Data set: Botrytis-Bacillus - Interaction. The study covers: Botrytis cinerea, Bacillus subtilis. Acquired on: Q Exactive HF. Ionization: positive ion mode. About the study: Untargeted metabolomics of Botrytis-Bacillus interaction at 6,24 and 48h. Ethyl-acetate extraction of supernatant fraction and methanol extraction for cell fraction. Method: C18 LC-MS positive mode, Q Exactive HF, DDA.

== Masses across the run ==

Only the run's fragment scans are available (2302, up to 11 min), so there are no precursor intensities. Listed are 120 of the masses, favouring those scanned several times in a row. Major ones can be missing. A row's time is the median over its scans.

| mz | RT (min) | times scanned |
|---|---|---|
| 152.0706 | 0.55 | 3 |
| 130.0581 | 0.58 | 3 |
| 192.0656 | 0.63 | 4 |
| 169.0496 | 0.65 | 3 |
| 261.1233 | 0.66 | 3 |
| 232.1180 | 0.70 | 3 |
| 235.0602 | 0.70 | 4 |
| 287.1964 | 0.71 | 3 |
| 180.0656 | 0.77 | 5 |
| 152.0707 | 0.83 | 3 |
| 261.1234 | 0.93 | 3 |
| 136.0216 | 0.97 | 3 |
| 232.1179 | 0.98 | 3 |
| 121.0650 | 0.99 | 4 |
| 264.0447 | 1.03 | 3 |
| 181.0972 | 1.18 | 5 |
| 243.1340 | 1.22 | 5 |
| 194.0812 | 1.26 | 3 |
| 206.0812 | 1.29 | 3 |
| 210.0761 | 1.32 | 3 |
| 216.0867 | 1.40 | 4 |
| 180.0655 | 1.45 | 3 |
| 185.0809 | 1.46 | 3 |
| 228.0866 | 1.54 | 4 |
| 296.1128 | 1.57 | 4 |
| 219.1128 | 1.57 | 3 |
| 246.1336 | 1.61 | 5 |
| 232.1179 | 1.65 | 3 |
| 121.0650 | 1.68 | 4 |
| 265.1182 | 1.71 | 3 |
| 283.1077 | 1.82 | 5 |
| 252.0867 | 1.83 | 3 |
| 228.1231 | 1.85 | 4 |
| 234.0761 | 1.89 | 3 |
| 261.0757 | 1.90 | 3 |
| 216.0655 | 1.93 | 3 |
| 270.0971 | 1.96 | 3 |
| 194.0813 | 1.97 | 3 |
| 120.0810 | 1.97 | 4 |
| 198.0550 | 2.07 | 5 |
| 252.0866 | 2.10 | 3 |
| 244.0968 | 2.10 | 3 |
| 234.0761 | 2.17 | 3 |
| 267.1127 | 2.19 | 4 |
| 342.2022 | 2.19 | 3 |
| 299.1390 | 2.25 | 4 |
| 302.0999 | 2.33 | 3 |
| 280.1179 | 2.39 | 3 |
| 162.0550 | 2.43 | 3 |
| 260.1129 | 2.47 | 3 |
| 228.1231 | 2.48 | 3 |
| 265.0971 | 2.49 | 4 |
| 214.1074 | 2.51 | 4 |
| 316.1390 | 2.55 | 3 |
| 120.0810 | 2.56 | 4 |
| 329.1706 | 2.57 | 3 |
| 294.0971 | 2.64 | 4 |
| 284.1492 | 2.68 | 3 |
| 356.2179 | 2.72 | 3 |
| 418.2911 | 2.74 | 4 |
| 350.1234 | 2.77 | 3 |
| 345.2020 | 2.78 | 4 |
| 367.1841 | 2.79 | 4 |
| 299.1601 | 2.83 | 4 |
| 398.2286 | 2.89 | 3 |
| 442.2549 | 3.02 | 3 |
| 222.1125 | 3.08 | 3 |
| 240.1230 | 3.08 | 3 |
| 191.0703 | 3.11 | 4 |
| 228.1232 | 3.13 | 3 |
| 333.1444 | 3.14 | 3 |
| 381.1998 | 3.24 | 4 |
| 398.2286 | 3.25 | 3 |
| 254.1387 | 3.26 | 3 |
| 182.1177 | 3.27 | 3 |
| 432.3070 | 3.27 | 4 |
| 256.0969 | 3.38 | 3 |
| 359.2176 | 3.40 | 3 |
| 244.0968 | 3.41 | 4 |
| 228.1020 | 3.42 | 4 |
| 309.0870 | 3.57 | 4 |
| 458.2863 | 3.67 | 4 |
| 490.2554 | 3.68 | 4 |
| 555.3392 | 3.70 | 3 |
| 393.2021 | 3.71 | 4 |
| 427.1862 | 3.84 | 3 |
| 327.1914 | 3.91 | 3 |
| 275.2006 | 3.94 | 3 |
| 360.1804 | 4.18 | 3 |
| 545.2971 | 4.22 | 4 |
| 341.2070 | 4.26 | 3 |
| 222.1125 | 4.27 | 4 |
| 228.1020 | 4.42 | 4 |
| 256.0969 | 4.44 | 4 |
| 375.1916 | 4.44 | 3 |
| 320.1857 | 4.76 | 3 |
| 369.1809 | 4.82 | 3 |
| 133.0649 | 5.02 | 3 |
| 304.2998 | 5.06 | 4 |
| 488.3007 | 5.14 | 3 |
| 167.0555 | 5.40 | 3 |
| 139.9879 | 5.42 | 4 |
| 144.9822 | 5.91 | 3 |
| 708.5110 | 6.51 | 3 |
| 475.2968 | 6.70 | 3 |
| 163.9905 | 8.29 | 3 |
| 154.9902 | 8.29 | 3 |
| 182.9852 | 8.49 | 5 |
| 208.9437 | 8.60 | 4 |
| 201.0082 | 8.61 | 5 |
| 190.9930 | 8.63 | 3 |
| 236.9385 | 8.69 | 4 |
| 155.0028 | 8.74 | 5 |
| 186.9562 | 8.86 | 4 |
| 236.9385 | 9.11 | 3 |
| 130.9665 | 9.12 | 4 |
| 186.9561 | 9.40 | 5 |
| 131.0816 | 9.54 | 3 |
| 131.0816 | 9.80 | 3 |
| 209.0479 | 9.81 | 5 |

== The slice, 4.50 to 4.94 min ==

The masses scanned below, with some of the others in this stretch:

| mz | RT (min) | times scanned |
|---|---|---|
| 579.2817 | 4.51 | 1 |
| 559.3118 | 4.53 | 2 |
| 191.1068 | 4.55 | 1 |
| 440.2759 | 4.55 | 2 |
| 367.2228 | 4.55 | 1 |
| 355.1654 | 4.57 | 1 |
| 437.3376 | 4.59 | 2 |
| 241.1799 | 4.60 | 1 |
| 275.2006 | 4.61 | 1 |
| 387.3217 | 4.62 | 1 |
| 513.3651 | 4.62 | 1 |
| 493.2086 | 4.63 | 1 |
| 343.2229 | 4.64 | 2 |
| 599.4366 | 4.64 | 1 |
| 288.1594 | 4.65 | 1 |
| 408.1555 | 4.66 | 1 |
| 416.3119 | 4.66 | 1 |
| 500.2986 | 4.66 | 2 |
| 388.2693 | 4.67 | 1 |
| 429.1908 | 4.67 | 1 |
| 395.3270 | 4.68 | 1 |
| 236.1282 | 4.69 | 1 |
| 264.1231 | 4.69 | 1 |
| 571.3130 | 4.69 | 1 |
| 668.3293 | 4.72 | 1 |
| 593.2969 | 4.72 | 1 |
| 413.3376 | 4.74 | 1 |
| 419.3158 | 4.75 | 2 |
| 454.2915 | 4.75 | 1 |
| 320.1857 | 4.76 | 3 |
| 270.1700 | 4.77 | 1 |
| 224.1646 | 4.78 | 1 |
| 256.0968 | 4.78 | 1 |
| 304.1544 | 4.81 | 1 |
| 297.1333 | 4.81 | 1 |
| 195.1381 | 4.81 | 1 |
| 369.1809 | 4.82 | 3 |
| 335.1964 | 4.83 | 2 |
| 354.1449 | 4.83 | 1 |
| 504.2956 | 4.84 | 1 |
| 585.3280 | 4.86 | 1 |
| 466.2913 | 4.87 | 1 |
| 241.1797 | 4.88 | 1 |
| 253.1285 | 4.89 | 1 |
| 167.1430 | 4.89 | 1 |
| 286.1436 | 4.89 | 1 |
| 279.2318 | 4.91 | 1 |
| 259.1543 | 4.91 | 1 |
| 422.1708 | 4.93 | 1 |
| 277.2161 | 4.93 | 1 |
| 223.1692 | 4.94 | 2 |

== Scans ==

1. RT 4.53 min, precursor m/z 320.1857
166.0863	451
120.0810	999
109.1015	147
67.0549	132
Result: Likely formula C18H25NO4 ([M+H]+, ion C18H26NO4+). Confidence 0.99. Class: Carboxylic acids and derivatives.
Peak formulas, by exact mass: 67.0549 C5H7+; 109.1015 C8H13+; 120.0810 C8H10N+; 166.0863 C9H12NO2+ (loss of C9H14O2)
Chance of each structure for C18H25NO4 [M+H]+: 0.11 CC(=O)CCCCCCC(=O)NC(Cc1ccccc1)C(=O)O (in silico); 0.89 something else

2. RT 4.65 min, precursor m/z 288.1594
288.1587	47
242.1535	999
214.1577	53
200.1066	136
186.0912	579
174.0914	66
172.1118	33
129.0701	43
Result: Likely formula C17H21NO3 ([M+H]+, ion C17H22NO3+).

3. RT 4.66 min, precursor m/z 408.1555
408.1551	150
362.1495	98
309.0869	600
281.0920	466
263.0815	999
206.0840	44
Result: Likely formula C22H21N3O5 ([M+H]+, ion C22H22N3O5+). Confidence 0.96.
Peak formulas, by exact mass: 263.0815 C16H11N2O2+ (loss of C6H11NO3); 281.0920 C16H13N2O3+ (loss of C6H9NO2); 309.0869 C17H13N2O4+ (loss of C5H9NO); 408.1551 C22H22N3O5+ precursor
Chance of each structure for C22H21N3O5 [M+H]+: 0.23 CC(C)C(NC(=O)c1cc2c([nH]c3ccccc32)c(-c2ccc(CO)o2)n1)C(=O)O (in silico); 0.77 something else

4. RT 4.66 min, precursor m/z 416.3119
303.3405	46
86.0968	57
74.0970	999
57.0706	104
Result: Ranked ion formulas (unconfirmed): C21H42N3O5+, score 0.72. If right, neutral C21H41N3O5, [M+H]+. Assuming C21H42N3O5+: assigned product ions: 86.0968 C5H12N+, 74.0970 C4H12N+, 57.0706 C4H9+.

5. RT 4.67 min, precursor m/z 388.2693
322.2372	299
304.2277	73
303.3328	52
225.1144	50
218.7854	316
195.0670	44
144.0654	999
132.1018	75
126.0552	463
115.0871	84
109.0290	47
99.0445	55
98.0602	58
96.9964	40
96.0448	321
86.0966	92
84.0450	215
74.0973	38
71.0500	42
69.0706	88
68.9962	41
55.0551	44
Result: Ion formula C20H38NO6+; adduct and structure open. Confidence 0.96.
Peak formulas, by exact mass: 55.0551 C4H7+; 69.0706 C5H9+; 71.0500 C4H7O+; 84.0450 C4H6NO+; 86.0966 C5H12N+; 96.0448 C5H6NO+; 98.0602 C5H8NO+; 99.0445 C5H7O2+; 109.0290 C6H5O2+; 126.0552 C6H8NO2+; 132.1018 C6H14NO2+; 144.0654 C6H10NO3+; 304.2277 C19H30NO2+

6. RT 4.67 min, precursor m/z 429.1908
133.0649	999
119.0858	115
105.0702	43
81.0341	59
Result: Tentative composition C24H29O7+. Confidence 0.88.
Peak formulas, by exact mass: 81.0341 C5H5O+; 105.0702 C8H9+; 119.0858 C9H11+; 133.0649 C9H9O+

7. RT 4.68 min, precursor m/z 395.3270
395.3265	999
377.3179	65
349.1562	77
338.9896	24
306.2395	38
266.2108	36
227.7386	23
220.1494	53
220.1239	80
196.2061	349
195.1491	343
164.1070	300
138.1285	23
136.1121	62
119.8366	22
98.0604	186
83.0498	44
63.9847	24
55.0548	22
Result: Ion formula C23H43N2O3+; adduct and structure open. Confidence 0.98.
Peak formulas, by exact mass: 55.0548 C4H7+; 83.0498 C5H7O+; 98.0604 C5H8NO+; 136.1121 C9H14N+; 138.1285 C9H16N+; 164.1070 C10H14NO+; 195.1491 C11H19N2O+; 196.2061 C13H26N+ (loss of C10H17NO3); 377.3179 C23H41N2O2+ (loss of H2O); 395.3265 C23H43N2O3+ precursor
Chance of each structure for C23H42N2O3 [M+H]+: 0.12 CN1C(=O)C2(CC(C)(C)N(O)C(C)(C)C2)OC12CCCCCCCCCCC2 (in silico); 0.88 something else

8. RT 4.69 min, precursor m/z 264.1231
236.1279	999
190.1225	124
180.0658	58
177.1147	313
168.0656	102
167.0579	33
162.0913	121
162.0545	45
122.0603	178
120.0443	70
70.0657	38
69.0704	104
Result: Ion formula C14H18NO4+; adduct and structure open. Confidence 0.99.
Peak formulas, by exact mass: 69.0704 C5H9+ (loss of C9H9NO4); 120.0443 C7H6NO+ (loss of C7H12O3); 122.0603 C7H8NO+ (loss of C7H10O3); 162.0545 C9H8NO2+ (loss of C5H10O2); 162.0913 C10H12NO+ (loss of C4H6O3); 168.0656 C8H10NO3+ (loss of C6H8O); 180.0658 C9H10NO3+ (loss of C5H8O); 190.1225 C12H16NO+ (loss of C2H2O3); 236.1279 C13H18NO3+ (loss of CO)
Chance of each structure for C14H17NO4 [M+H]+: 0.10 2-(2,2-diethyl-3-oxo-1,4-benzoxazin-4-yl)acetic acid, CCC1(CC)Oc2ccccc2N(CC(=O)O)C1=O; 0.90 something else

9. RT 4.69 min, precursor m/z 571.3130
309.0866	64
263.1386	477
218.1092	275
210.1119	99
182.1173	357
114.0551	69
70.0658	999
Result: Fragments with one fitting formula: 114.0551 C5H8NO2+, 70.0658 C4H8N+.

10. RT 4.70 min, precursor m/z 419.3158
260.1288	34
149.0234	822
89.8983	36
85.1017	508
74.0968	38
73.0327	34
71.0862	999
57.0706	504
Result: Likely formula C26H42O4 ([M+H]+, ion C26H43O4+). Confidence 0.98. Class: Benzene and substituted derivatives.
Peak formulas, by exact mass: 57.0706 C4H9+; 71.0862 C5H11+; 85.1017 C6H13+; 149.0234 C8H5O3+

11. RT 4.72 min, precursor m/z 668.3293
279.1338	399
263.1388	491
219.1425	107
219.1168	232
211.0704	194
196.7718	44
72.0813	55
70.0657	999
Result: Tentative composition C34H46N5O9+. Confidence 0.76.
Peak formulas, by exact mass: 70.0657 C4H8N+; 72.0813 C4H10N+; 211.0704 C7H9N5O3+•; 219.1168 C17H15+; 263.1388 C14H19N2O3+; 279.1338 C14H19N2O4+

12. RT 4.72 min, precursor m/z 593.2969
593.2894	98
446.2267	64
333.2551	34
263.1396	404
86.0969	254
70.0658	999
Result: Fragments with one fitting formula: 86.0969 C5H12N+, 70.0658 C4H8N+.

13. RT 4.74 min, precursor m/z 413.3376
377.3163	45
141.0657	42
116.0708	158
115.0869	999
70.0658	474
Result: Likely formula C23H44N2O4 ([M+H]+, ion C23H45N2O4+). Confidence 0.96. Class: Carboxylic acids and derivatives.
Peak formulas, by exact mass: 70.0658 C4H8N+; 115.0869 C5H11N2O+; 116.0708 C5H10NO2+; 141.0657 C6H9N2O2+; 377.3163 C23H41N2O2+ (loss of 2 H2O)

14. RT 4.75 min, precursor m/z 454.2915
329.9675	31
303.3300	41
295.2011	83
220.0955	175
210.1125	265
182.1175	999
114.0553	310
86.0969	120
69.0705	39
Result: Fragments with one fitting formula: 114.0553 C5H8NO2+, 86.0969 C5H12N+.

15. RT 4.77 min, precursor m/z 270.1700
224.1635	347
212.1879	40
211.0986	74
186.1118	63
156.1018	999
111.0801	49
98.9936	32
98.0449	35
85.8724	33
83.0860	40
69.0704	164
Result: Tentative composition C14H24NO4+. This ion alone may not settle the call. Confidence 0.86.
Peak formulas, by exact mass: 69.0704 C5H9+; 111.0801 C7H11O+ (loss of C7H13NO3); 156.1018 C8H14NO2+ (loss of C6H10O2)

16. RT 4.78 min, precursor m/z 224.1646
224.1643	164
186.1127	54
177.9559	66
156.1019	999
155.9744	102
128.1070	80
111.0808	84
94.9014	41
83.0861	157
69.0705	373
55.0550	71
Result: Ion formula C13H22NO2+; adduct and structure open. Confidence 1.00.
Peak formulas, by exact mass: 55.0550 C4H7+ (loss of C9H15NO2); 69.0705 C5H9+ (loss of C8H13NO2); 83.0861 C6H11+ (loss of C7H11NO2); 111.0808 C7H11O+ (loss of C6H11NO); 128.1070 C7H14NO+ (loss of C6H8O); 156.1019 C8H14NO2+ (loss of C5H8); 224.1643 C13H22NO2+ precursor

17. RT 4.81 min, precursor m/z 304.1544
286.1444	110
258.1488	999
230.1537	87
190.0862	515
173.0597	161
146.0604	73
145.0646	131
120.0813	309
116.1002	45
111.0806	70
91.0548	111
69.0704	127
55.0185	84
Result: Likely formula C17H21NO4 ([M+H]+, ion C17H22NO4+). Confidence 0.87.
Peak formulas, by exact mass: 55.0185 C3H3O+; 69.0704 C5H9+; 91.0548 C7H7+; 111.0806 C7H11O+ (loss of C10H11NO3); 120.0813 C8H10N+ (loss of C9H12O4); 145.0646 C10H9O+ (loss of C7H13NO3); 146.0604 C9H8NO+ (loss of C8H14O3); 173.0597 C11H9O2+ (loss of C6H13NO2); 190.0862 C11H12NO2+ (loss of C6H10O2); 230.1537 C15H20NO+ (loss of C2H2O3); 258.1488 C16H20NO2+ (loss of CH2O2); 286.1444 C17H20NO3+ (loss of H2O)
Chance of each structure for C17H21NO4 [M+H]+: 0.18 2-(3-benzyl-2,5-dioxopyrrolidin-1-yl)hexanoic acid, CCCCC(C(=O)O)N1C(=O)CC(Cc2ccccc2)C1=O; 0.07 CCCCC(C(=O)O)N1C(=O)C2C3C=CC(C4CC34)C2C1=O; 0.05 CCC(C)C(C(=O)O)N1C(=O)CC(Cc2ccccc2)C1=O (in silico); 0.70 something else

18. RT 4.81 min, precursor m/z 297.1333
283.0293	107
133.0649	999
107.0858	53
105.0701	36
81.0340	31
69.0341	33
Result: Likely formula C15H20O6 ([M+H]+, ion C15H21O6+). Confidence 0.93. Class: Benzene and substituted derivatives.
Peak formulas, by exact mass: 107.0858 C8H11+ (loss of C7H10O6); 133.0649 C9H9O+ (loss of C6H12O5)

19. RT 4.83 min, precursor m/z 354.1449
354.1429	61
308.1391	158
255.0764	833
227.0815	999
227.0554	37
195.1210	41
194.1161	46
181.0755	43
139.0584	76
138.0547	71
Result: Likely CC(=O)c1nc(C(=O)NC(C(=O)O)C(C)C)cc2c1[nH]c1ccccc12 (C19H19N3O4, [M+H]+). Confidence 0.73. Class: Harmala alkaloids.
Peak formulas, by exact mass: 138.0547 C7H8NO2+; 181.0755 C12H9N2+ (loss of C7H11NO4); 227.0815 C13H11N2O2+ (loss of C6H9NO2); 255.0764 C14H11N2O3+ (loss of C5H9NO); 308.1391 C18H18N3O2+ (loss of CH2O2); 354.1429 C19H20N3O4+ precursor
Chance of each structure for C19H19N3O4 [M+H]+: 0.73 CC(=O)c1nc(C(=O)NC(C(=O)O)C(C)C)cc2c1[nH]c1ccccc12; 0.27 something else

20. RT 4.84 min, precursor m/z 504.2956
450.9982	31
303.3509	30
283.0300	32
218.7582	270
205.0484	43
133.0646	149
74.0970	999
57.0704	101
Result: Ranked ion formulas (unconfirmed): C28H42NO7+, score 0.47. Fragments with one fitting formula: 133.0646 C9H9O+, 74.0970 C4H12N+, 57.0704 C4H9+.

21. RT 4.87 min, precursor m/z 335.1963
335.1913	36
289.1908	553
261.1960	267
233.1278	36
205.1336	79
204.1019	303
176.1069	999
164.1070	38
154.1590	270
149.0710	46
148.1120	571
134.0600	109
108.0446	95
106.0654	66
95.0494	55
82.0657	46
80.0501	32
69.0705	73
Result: Likely formula C18H26N2O4 ([M+H]+, ion C18H27N2O4+). Confidence 0.86. Class: Carboxylic acids and derivatives.
Peak formulas, by exact mass: 69.0705 C5H9+; 82.0657 C5H8N+; 95.0494 C6H7O+; 106.0654 C7H8N+; 108.0446 C6H6NO+; 134.0600 C8H8NO+; 148.1120 C10H14N+ (loss of C8H13NO4); 149.0710 C8H9N2O+ (loss of C10H18O3); 154.1590 C10H20N+ (loss of C8H7NO4); 176.1069 C11H14NO+ (loss of C7H13NO3); 204.1019 C12H14NO2+ (loss of C6H13NO2); 205.1336 C12H17N2O+ (loss of C6H10O3); 261.1960 C16H25N2O+ (loss of C2H2O3)

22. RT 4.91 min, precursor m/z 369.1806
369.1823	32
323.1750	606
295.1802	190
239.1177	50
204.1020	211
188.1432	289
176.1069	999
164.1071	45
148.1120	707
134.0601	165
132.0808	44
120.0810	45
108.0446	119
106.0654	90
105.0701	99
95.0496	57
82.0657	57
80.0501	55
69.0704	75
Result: Likely formula C21H24N2O4 ([M+H]+, ion C21H25N2O4+). Confidence 0.80. Class: Carboxylic acids and derivatives.
Peak formulas, by exact mass: 69.0704 C5H9+; 80.0501 C5H6N+; 82.0657 C5H8N+; 95.0496 C6H7O+; 105.0701 C8H9+; 106.0654 C7H8N+; 108.0446 C6H6NO+; 120.0810 C8H10N+; 132.0808 C9H10N+; 134.0601 C8H8NO+; 148.1120 C10H14N+; 164.1071 C10H14NO+; 176.1069 C11H14NO+ (loss of C10H11NO3); 188.1432 C13H18N+ (loss of C8H7NO4); 204.1020 C12H14NO2+ (loss of C9H11NO2); 239.1177 C15H15N2O+ (loss of C6H10O3); 369.1823 C21H25N2O4+ precursor

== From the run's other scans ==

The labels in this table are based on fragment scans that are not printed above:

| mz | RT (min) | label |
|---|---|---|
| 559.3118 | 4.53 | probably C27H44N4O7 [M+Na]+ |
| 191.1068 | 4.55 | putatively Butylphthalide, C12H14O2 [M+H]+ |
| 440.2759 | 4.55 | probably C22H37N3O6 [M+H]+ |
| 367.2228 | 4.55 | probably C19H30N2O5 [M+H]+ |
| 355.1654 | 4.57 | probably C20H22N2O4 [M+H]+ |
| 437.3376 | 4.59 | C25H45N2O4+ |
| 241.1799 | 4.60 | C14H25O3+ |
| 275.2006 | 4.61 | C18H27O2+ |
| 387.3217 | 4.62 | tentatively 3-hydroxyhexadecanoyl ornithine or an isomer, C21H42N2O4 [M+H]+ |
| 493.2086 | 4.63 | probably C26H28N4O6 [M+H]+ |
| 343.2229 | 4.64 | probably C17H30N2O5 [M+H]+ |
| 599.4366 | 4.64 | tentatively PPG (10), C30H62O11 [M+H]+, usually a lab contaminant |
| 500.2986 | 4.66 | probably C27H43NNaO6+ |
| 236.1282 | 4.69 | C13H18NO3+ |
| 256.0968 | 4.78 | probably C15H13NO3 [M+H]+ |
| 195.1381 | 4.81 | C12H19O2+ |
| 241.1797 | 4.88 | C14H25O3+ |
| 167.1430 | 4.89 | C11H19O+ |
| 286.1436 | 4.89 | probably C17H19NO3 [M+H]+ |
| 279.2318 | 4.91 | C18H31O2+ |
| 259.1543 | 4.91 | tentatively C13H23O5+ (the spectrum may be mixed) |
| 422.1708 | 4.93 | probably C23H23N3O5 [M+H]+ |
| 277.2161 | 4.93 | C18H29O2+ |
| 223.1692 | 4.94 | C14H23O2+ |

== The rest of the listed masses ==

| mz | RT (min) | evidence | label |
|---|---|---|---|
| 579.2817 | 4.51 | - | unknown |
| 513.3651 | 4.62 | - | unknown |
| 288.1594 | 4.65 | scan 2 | probably C17H21NO3 [M+H]+ |
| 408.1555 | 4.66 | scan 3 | probably C22H21N3O5 [M+H]+ |
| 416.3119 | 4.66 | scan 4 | unknown |
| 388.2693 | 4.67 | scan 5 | C20H38NO6+ |
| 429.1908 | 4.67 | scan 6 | tentatively C24H29O7+ |
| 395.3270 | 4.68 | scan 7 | C23H43N2O3+ |
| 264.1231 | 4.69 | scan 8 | C14H18NO4+ |
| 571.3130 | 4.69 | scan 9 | unknown |
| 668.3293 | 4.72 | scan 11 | tentatively C34H46N5O9+ |
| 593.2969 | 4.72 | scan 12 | unknown |
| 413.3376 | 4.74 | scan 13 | probably C23H44N2O4 [M+H]+ |
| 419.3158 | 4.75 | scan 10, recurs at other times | probably C26H42O4 [M+H]+ (perhaps background, or a peak's tail) |
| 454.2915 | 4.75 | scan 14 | unknown |
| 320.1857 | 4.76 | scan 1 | probably C18H25NO4 [M+H]+ |
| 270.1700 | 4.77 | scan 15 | tentatively C14H24NO4+ |
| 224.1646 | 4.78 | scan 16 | C13H22NO2+ |
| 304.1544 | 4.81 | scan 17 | probably C17H21NO4 [M+H]+ |
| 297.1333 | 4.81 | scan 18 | probably C15H20O6 [M+H]+ |
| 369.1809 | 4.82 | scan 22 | probably C21H24N2O4 [M+H]+ |
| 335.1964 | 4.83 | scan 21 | probably C18H26N2O4 [M+H]+ |
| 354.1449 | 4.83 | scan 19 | likely CC(=O)c1nc(C(=O)NC(C(=O)O)C(C)C)cc2c1[nH]c1ccccc12, C19H19N3O4 [M+H]+ |
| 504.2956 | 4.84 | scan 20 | unknown |
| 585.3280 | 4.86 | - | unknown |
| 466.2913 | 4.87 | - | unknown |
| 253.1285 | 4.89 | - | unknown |